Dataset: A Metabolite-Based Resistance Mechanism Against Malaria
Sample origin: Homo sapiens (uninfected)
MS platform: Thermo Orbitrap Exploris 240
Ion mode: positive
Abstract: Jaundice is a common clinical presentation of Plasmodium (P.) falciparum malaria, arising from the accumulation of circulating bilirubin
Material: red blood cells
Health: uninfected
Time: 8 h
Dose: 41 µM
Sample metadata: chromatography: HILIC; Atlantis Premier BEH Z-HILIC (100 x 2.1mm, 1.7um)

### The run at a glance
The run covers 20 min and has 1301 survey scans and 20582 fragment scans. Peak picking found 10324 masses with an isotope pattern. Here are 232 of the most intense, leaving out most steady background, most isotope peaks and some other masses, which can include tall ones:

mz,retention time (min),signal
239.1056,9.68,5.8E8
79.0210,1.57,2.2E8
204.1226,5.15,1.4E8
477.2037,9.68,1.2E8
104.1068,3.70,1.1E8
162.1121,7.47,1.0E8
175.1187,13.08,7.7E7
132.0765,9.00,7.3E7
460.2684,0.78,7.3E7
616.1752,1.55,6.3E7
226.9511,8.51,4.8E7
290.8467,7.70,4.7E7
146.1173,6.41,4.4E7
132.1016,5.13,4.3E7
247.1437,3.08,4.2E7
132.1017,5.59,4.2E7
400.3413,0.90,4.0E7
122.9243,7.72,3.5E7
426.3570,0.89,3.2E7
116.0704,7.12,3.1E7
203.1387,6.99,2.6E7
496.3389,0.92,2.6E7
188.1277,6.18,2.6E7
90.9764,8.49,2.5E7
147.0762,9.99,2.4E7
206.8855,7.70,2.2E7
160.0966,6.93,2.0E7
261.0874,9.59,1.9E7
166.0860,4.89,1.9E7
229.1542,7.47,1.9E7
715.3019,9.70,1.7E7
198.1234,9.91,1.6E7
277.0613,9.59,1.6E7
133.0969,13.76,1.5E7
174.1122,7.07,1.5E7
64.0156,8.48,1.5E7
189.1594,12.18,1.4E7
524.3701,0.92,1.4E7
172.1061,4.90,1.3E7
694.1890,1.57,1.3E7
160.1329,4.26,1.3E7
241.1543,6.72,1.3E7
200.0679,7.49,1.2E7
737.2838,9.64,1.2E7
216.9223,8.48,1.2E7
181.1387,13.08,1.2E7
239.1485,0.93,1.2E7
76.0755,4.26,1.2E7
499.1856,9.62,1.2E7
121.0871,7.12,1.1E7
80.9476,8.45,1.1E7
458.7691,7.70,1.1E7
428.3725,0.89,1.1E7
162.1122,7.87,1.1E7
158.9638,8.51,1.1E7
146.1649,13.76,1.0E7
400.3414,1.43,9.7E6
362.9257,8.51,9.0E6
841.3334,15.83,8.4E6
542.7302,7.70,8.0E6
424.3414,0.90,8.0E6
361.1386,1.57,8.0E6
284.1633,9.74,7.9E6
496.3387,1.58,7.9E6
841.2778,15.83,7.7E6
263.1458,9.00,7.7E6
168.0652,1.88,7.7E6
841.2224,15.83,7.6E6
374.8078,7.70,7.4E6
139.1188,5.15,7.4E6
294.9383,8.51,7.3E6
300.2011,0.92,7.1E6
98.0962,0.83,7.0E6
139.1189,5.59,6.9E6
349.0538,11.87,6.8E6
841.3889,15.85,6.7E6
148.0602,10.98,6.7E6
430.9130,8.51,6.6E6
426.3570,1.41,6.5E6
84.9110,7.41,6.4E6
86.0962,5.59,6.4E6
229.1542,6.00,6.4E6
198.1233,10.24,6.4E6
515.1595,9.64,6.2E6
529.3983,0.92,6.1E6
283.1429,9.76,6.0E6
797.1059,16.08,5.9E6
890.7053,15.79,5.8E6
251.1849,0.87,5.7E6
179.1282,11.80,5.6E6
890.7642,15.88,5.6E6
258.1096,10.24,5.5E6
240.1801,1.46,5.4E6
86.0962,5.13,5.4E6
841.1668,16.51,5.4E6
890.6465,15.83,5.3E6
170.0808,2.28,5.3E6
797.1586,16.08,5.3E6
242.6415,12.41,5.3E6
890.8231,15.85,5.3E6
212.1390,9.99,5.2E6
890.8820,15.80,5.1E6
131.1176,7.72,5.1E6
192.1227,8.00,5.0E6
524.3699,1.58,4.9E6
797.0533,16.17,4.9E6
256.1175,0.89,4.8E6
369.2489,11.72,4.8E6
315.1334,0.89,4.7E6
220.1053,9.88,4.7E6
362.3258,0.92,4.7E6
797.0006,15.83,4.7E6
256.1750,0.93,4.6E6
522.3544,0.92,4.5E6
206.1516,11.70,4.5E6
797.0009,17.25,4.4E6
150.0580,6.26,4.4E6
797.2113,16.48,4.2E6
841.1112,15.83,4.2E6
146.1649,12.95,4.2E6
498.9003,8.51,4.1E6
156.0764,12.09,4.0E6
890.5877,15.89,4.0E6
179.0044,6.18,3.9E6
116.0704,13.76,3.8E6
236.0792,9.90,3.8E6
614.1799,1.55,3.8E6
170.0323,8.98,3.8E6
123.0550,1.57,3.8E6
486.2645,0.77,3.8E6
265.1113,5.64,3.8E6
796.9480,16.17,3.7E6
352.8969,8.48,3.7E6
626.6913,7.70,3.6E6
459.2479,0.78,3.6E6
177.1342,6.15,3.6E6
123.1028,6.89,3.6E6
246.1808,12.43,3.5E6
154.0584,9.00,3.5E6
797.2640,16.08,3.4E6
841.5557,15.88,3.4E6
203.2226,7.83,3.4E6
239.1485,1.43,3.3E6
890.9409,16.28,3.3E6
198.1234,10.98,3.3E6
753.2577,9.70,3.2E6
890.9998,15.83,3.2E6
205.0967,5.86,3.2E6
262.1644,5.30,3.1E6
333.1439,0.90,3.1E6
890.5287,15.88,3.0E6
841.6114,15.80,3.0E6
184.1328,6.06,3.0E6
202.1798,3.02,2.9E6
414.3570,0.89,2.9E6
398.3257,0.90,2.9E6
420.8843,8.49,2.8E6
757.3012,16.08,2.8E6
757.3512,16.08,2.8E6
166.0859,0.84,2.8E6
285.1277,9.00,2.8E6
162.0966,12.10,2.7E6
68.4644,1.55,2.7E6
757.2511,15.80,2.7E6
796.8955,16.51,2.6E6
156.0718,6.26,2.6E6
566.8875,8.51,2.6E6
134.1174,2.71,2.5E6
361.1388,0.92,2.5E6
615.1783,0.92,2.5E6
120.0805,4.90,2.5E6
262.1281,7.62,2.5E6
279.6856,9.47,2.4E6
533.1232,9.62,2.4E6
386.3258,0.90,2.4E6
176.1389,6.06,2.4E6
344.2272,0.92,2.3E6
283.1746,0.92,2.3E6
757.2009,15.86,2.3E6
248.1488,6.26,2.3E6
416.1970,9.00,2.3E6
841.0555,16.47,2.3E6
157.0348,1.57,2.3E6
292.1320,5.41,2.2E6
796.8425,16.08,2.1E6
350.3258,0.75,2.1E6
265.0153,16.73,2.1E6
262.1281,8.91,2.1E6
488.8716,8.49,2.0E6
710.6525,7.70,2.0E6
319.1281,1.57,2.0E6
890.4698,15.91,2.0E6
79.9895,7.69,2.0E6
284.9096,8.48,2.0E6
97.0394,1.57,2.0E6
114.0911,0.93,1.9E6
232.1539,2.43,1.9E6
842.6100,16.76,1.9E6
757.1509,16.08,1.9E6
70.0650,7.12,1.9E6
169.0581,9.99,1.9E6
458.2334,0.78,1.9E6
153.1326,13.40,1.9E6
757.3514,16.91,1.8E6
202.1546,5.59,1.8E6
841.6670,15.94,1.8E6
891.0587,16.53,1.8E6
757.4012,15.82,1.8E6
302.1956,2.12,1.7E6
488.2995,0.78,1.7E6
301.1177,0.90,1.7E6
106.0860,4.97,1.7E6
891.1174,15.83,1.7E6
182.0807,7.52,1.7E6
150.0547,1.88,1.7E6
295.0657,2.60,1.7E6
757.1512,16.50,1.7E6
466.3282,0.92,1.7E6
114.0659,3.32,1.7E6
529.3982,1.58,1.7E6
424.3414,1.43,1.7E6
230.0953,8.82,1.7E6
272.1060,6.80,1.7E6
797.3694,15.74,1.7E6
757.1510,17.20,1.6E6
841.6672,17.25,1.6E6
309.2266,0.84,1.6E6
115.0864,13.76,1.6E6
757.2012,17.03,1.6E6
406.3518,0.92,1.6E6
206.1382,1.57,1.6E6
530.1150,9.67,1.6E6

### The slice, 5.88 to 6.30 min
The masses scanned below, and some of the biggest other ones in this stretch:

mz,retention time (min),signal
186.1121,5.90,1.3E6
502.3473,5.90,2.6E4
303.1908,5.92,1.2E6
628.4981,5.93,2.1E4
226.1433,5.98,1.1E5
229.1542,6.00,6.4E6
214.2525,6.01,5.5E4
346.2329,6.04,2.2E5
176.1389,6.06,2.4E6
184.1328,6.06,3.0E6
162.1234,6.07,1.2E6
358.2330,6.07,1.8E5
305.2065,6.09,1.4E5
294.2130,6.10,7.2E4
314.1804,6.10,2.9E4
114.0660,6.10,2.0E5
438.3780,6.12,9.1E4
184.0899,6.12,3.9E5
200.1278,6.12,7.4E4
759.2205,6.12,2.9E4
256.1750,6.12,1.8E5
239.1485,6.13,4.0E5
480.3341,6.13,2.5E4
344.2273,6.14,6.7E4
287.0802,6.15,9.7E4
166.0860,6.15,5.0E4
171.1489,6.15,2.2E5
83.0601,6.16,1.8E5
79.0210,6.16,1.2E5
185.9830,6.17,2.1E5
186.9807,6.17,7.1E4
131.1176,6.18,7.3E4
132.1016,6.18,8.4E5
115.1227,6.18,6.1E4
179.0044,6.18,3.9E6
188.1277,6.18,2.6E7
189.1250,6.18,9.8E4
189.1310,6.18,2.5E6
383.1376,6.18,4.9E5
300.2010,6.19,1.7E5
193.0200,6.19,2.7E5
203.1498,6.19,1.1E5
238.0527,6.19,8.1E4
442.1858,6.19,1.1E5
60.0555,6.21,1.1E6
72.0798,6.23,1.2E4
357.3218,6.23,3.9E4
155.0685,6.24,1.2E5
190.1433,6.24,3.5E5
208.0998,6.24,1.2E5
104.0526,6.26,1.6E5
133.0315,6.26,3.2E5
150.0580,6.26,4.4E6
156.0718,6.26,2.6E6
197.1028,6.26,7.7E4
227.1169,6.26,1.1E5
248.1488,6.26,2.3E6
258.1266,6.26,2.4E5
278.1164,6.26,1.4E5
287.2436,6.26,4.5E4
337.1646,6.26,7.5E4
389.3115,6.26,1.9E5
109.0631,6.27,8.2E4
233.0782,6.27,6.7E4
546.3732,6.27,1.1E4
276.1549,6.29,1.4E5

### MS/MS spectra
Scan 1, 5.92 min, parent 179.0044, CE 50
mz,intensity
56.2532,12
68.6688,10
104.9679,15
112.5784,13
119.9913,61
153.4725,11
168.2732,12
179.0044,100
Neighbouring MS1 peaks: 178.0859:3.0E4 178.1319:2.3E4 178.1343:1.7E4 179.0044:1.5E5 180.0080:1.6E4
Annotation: Likely inorganic or metal-containing ion. This scan alone may not settle the call. Estimated probability 0.78.

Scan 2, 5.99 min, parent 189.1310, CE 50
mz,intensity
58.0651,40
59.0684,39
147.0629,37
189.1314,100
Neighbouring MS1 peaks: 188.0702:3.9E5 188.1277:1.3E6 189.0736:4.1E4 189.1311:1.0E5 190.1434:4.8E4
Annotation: Tentative composition C9H18NO3+. What was isolated is the M+1 isotope of that ion.

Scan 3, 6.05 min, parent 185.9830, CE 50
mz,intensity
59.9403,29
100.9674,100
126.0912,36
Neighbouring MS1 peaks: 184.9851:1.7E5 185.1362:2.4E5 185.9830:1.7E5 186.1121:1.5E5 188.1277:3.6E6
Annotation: Likely inorganic or metal-containing ion. This scan alone may not settle the call. Estimated probability 0.78. The spectrum may be mixed.

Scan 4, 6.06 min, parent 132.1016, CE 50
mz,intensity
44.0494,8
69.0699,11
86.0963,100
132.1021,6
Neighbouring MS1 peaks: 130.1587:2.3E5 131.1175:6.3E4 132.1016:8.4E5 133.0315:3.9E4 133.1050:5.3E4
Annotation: Likely Leucine, CC(C)CC(N)C(=O)O or a close isomer (C6H13NO2, [M+H]+). Estimated probability 0.82. Class: Carboxylic acids and derivatives.
Annotated peaks:
44.0494: C2H6N+ (loss of C4H8O2)
69.0699: C5H9+ (loss of CH5NO2)
86.0963: C5H12N+ (loss of CH2O2)
132.1021: C6H14NO2+ precursor

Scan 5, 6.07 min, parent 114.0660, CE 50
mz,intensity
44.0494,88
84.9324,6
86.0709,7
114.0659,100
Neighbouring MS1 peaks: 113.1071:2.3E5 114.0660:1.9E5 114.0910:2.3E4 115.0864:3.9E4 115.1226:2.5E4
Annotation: Ion C4H8N3O+, likely [M+H]+ of C4H7N3O; structure open. Estimated probability 0.86.
Annotated peaks:
44.0494: C2H6N+ (loss of C2H2N2O)
86.0709: C3H8N3+ (loss of CO)
114.0659: C4H8N3O+ precursor
Structure candidates for C4H7N3O [M+H]+, most likely first:
Creatinine, CN1CC(=O)NC1=N: 37%
not listed: 63%

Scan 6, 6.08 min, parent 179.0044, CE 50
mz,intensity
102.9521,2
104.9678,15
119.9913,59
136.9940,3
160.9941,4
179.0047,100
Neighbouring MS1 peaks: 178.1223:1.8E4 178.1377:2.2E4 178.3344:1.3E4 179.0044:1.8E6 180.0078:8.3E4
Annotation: Likely inorganic or metal-containing ion. This scan alone may not settle the call. Estimated probability 0.78.

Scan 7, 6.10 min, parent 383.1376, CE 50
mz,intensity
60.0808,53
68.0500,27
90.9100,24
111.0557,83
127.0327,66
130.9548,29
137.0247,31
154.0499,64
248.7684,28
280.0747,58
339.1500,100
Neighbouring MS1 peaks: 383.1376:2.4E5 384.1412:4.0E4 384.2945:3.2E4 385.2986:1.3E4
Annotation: Ion C16H23N4O5S+, likely [M+H]+ of C16H22N4O5S; structure open. Estimated probability 0.72.
Annotated peaks:
60.0808: C3H10N+
68.0500: C4H6N+
111.0557: C5H7N2O+
127.0327: C5H7N2S+
154.0499: C7H8NO3+
280.0747: C12H14N3O3S+

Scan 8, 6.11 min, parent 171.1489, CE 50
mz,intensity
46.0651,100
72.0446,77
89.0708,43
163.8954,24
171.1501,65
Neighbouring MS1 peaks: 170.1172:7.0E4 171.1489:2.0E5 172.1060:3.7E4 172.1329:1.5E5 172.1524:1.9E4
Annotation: Ion C9H19N2O+, likely [M+H]+ of C9H18N2O; structure open. Estimated probability 0.78.
Annotated peaks:
46.0651: C2H8N+
72.0446: C3H6NO+ (loss of C6H13N)
89.0708: C3H9N2O+ (loss of C6H10)
171.1501: C9H19N2O+ precursor
Structure candidates for C9H18N2O [M+H]+, most likely first:
3-Cyclohexyl-1,1-dimethylurea, CN(C)C(=O)NC1CCCCC1: 10%
1-Cyclohexyl-3-ethylurea, CCNC(=O)NC1CCCCC1: 3%
not listed: 87%

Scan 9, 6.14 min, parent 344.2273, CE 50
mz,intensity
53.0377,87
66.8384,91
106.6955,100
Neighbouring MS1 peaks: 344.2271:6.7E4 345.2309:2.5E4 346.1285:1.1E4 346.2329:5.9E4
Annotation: Tentative composition C14H34NO8+. This scan alone may not settle the call. Some main peaks are unassigned, so the spectrum may be mixed.

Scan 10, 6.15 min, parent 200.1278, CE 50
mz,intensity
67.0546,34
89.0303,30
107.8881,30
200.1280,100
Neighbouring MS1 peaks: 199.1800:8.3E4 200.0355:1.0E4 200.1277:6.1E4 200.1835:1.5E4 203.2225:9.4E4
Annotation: Composition C10H18NO3+; not identified further.

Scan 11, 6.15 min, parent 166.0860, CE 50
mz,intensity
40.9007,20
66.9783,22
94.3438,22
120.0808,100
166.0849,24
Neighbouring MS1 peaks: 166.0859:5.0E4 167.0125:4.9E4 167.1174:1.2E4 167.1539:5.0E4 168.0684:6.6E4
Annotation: Ion C9H12NO2+, likely [M+H]+ of C9H11NO2; structure open. This scan alone may not settle the call. Estimated probability 0.85.
Annotated peaks:
120.0808: C8H10N+ (loss of CH2O2)
166.0849: C9H12NO2+ precursor
Structure candidates for C9H11NO2 [M+H]+, most likely first:
Phenylalanine, NC(Cc1ccccc1)C(=O)O: 13%
not listed: 87%

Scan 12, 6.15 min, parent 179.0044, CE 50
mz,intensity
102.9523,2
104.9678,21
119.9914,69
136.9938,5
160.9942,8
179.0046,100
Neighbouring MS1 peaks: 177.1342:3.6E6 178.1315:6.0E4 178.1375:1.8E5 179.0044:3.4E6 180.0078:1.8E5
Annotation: Likely inorganic or metal-containing ion. This scan alone may not settle the call. Estimated probability 0.78.

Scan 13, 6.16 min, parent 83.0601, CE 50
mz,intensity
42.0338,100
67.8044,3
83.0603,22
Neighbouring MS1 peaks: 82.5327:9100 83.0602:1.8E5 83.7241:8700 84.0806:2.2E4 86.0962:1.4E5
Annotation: Composition C4H7N2+; not identified further. This scan alone may not settle the call. Estimated probability 0.98.
Annotated peaks:
42.0338: C2H4N+ (loss of C2H3N)
83.0603: C4H7N2+ precursor

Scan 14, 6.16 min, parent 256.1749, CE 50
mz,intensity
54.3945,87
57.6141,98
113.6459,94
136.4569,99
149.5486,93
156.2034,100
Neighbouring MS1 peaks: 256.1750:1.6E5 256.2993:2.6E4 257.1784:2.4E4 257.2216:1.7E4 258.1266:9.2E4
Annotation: Composition C10H26NO6+; not identified further. This ion alone may not settle the call. Some main peaks are unassigned, so the spectrum may be mixed.

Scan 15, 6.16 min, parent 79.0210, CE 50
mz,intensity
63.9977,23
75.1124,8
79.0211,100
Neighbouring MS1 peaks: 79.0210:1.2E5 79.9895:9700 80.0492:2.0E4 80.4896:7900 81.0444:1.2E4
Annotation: Likely Dimethyl sulfoxide, C[S+](C)[O-] (C2H6OS, [M+H]+). This scan alone may not settle the call. Estimated probability 0.83.
Structure candidates for C2H6OS [M+H]+, most likely first:
Dimethyl sulfoxide, C[S+](C)[O-]: 83%
2-Mercaptoethanol, OCCS: 3%
not listed: 14%

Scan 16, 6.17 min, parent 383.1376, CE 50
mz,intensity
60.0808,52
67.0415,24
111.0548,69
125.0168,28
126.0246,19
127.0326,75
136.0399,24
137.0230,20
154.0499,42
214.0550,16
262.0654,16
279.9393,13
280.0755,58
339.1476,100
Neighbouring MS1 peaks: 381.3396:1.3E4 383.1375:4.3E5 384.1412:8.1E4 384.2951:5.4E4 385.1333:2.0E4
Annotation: Ion C16H23N4O5S+, likely [M+H]+ of C16H22N4O5S; structure open. Estimated probability 0.74. Class: Lactams.
Annotated peaks:
60.0808: C3H10N+
111.0548: C5H7N2O+
125.0168: C5H5N2S+
126.0246: C5H6N2S+•
127.0326: C5H7N2S+
136.0399: C7H6NO2+
137.0230: C7H5O3+
154.0499: C7H8NO3+
214.0550: C12H10N2S+•
262.0654: C14H14O3S+•
280.0755: C12H14N3O3S+
339.1476: C15H23N4O3S+ (loss of CO2)

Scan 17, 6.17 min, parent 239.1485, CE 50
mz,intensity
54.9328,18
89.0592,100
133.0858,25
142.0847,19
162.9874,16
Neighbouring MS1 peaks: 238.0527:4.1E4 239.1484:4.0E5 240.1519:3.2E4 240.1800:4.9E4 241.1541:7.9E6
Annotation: Tentatively pentaethylene glycol, OCCOCCOCCOCCOCCO (C10H22O6, [M+H]+). Estimated probability 0.59.
Annotated peaks:
89.0592: C4H9O2+
133.0858: C6H13O3+
Structure candidates for C10H22O6 [M+H]+, most likely first:
pentaethylene glycol, OCCOCCOCCOCCOCCO: 59%
not listed: 41%

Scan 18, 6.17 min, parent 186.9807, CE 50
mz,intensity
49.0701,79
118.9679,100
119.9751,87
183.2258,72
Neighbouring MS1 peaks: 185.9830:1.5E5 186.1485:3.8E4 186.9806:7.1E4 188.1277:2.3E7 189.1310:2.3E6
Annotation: Likely inorganic or metal-containing ion. This scan alone may not settle the call. Estimated probability 0.78.

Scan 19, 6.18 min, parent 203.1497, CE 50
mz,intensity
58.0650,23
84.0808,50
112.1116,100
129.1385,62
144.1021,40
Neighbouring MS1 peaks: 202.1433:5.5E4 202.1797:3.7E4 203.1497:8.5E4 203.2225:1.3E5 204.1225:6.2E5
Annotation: Tentative composition C8H19N4O2+. Estimated probability 0.76. The spectrum may be mixed.
Annotated peaks:
58.0650: C3H8N+
84.0808: C5H10N+
112.1116: C7H14N+ (loss of CH5N3O2)
129.1385: C7H17N2+ (loss of CH2N2O2)
144.1021: C7H14NO2+ (loss of CH5N3)

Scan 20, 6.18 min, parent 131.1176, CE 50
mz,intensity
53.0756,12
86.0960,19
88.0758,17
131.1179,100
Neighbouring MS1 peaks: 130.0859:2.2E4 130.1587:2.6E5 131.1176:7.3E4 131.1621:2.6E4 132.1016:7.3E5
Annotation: Ion C6H15N2O+, likely [M+H]+ of C6H14N2O; structure open. Estimated probability 0.87.
Annotated peaks:
86.0960: C5H12N+ (loss of CH3NO)
88.0758: C4H10NO+ (loss of C2H5N)
131.1179: C6H15N2O+ precursor
Structure candidates for C6H14N2O [M+H]+, most likely first:
isoleucinamide, CCC(C)C(N)C(N)=O: 10%
2-(ethylamino)butanamide, CCNC(CC)C(N)=O: 5%
N-(1-aminoethyl)butanamide, CCCC(=O)NC(C)N: 4%
not listed: 81%

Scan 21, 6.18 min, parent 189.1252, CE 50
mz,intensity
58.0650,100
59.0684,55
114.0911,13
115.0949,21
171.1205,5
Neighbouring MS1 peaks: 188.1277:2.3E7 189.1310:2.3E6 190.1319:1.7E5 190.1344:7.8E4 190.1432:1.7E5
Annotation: By mass alone: 58.0650 C3H8N+. The spectrum may be mixed.

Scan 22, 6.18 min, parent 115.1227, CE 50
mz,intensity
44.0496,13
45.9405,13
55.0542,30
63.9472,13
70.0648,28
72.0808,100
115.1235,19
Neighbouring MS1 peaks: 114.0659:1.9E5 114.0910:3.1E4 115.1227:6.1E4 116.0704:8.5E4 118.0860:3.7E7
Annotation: Ion C6H15N2+, likely [M+H]+ of C6H14N2; structure open. Estimated probability 0.73.
Annotated peaks:
44.0496: C2H6N+ (loss of C4H9N)
55.0542: C4H7+ (loss of C2H8N2)
70.0648: C4H8N+ (loss of C2H7N)
72.0808: C4H10N+ (loss of C2H5N)
115.1235: C6H15N2+ precursor
Structure candidates for C6H14N2 [M+H]+, most likely first:
2,4,5-trimethylimidazolidine, CC1NC(C)C(C)N1: 5%
2-methyl-1,3-diazepane, CC1NCCCCN1: 4%
N'-ethenylbutane-1,4-diamine, C=CNCCCCN: 4%
2-(aziridin-1-yl)-2-methylpropan-1-amine, CC(C)(CN)N1CC1: 3%
not listed: 84%

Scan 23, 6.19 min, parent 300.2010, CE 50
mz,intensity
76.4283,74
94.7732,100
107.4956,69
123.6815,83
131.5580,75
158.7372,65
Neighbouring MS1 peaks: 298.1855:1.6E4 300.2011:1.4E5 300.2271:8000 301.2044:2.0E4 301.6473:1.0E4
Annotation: Tentative composition C12H30NO7+. This scan alone may not settle the call. Some main peaks are unassigned, so the spectrum may be mixed.

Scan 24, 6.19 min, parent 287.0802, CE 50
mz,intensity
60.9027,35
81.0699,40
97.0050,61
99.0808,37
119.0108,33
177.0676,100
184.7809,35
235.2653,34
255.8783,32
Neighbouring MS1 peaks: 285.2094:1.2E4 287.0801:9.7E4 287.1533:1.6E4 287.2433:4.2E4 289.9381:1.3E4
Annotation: Likely CCC1(COP(C)(=O)OC)COP(C)(=O)OC1 (C9H20O6P2, [M+H]+). Estimated probability 0.70.
Annotated peaks:
81.0699: C6H9+
97.0050: CH6O3P+
99.0808: C6H11O+
177.0676: C7H14O3P+ (*CC1(CC)COP(C)(=O)OC1)
Structure candidates for C9H20O6P2 [M+H]+, most likely first:
CCC1(COP(C)(=O)OC)COP(C)(=O)OC1: 70%
not listed: 30%

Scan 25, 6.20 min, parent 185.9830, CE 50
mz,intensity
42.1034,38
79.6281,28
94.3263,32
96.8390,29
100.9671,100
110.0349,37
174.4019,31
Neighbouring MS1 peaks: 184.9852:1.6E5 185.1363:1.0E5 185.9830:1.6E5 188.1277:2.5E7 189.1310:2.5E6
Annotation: Likely inorganic or metal-containing ion. This scan alone may not settle the call. Estimated probability 0.78.

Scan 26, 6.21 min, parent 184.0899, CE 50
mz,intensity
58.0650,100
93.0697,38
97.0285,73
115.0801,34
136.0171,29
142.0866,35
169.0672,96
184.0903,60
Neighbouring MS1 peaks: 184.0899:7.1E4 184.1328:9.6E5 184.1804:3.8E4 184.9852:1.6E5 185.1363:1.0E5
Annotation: Tentative composition C8H14N3S+. Estimated probability 0.57. The spectrum may be mixed.
Annotated peaks:
58.0650: C3H8N+
93.0697: C7H9+ (loss of CH5N3S)
169.0672: C7H11N3S+•
184.0903: C8H14N3S+ precursor

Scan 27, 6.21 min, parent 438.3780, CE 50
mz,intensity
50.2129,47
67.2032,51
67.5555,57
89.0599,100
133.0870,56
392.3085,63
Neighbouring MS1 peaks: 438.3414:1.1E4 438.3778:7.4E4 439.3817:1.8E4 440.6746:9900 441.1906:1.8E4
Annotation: Tentative composition C23H52NO6+. Some main peaks are unassigned, so the spectrum may be mixed.

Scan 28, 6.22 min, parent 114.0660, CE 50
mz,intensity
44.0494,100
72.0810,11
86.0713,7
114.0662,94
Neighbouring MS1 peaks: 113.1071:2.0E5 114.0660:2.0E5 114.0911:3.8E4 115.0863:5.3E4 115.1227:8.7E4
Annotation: Likely Creatinine, CN1CC(=O)NC1=N (C4H7N3O, [M+H]+). Estimated probability 0.87.
Annotated peaks:
44.0494: C2H6N+ (loss of C2H2N2O)
86.0713: C3H8N3+ (loss of CO)
114.0662: C4H8N3O+ precursor
Structure candidates for C4H7N3O [M+H]+, most likely first:
Creatinine, CN1CC(=O)NC1=N: 87%
not listed: 13%

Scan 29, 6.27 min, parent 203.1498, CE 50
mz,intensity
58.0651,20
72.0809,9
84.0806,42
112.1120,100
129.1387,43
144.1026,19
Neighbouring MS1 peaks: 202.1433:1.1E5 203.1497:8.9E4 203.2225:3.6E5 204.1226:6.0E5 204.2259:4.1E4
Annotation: Tentative composition C8H19N4O2+. Estimated probability 0.76. The spectrum may be mixed.
Annotated peaks:
58.0651: C3H8N+
72.0809: C4H10N+
84.0806: C5H10N+
112.1120: C7H14N+ (loss of CH5N3O2)
129.1387: C7H17N2+ (loss of CH2N2O2)
144.1026: C7H14NO2+ (loss of CH5N3)

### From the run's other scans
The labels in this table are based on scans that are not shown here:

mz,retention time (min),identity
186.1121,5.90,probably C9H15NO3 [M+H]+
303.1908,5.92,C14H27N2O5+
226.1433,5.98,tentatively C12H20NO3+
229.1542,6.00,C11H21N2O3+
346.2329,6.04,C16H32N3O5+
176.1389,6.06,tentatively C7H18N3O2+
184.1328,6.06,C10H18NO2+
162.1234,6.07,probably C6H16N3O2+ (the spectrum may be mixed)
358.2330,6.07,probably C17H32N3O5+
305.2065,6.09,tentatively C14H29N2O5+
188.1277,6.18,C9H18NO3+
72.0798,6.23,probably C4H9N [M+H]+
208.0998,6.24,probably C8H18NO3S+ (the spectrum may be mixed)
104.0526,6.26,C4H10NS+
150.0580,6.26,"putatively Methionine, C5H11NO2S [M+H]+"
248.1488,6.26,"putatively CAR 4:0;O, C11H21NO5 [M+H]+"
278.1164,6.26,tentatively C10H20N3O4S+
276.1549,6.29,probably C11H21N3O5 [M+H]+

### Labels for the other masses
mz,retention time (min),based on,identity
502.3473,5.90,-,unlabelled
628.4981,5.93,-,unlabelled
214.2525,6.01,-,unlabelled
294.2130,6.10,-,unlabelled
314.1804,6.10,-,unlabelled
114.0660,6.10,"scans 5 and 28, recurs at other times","likely Creatinine, C4H7N3O [M+H]+ (perhaps background, or a peak's tail)"
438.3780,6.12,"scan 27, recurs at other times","tentatively C23H52NO6+ (the spectrum may be mixed) (perhaps background, or a peak's tail)"
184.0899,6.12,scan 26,tentatively C8H14N3S+ (the spectrum may be mixed)
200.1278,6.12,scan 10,probably C10H18NO3+
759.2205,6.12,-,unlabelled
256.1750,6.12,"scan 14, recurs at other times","probably C10H26NO6+ (the spectrum may be mixed) (perhaps background, or a peak's tail)"
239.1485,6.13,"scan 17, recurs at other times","tentatively pentaethylene glycol, C10H22O6 [M+H]+, usually a lab contaminant (perhaps background, or a peak's tail)"
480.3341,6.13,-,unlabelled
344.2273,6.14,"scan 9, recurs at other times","tentatively C14H34NO8+ (the spectrum may be mixed) (perhaps background, or a peak's tail)"
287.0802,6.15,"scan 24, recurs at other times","likely CCC1(COP(C)(=O)OC)COP(C)(=O)OC1, C9H20O6P2 [M+H]+, usually a lab contaminant (perhaps background, or a peak's tail)"
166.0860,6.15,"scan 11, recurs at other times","probably C9H11NO2 [M+H]+ (perhaps background, or a peak's tail)"
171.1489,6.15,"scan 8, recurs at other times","probably C9H18N2O [M+H]+ (perhaps background, or a peak's tail)"
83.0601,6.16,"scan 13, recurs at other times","probably C4H7N2+ (perhaps background, or a peak's tail)"
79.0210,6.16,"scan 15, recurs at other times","likely Dimethyl sulfoxide, C2H6OS [M+H]+, usually a lab contaminant (perhaps background, or a peak's tail)"
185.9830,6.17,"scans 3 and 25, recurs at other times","probably an inorganic or metal-containing ion (perhaps background, or a peak's tail)"
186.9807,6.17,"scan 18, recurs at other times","probably an inorganic or metal-containing ion (perhaps background, or a peak's tail)"
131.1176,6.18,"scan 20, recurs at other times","probably C6H14N2O [M+H]+ (perhaps background, or a peak's tail)"
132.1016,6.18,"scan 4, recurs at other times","likely Leucine or an isomer, C6H13NO2 [M+H]+ (perhaps background, or a peak's tail)"
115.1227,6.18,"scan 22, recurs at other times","probably C6H14N2 [M+H]+ (perhaps background, or a peak's tail)"
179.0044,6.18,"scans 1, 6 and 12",probably an inorganic or metal-containing ion
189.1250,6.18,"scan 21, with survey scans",probably an isotope peak of 188.1277
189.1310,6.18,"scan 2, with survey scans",probably an isotope peak of 188.1277
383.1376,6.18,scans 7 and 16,probably C16H22N4O5S [M+H]+
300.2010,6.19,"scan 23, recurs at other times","tentatively C12H30NO7+ (the spectrum may be mixed) (perhaps background, or a peak's tail)"
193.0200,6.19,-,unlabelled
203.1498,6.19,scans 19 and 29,tentatively C8H19N4O2+ (the spectrum may be mixed)
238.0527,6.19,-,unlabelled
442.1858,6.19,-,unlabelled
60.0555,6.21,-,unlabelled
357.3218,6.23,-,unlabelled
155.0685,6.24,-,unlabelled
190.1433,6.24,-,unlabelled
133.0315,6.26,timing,probably [M+H-NH3]+ of the molecule that gives 150.0580 (putatively Methionine)
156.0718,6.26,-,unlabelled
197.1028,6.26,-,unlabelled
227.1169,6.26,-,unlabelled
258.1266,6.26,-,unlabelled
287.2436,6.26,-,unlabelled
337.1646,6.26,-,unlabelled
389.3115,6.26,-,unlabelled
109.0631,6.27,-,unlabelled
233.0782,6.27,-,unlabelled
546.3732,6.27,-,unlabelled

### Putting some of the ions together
- At 6.26 min, 2 masses probably come from one molecule, putatively Methionine (C5H11NO2S): 150.0580 [M+H]+ and 133.0315 [M+H-NH3]+.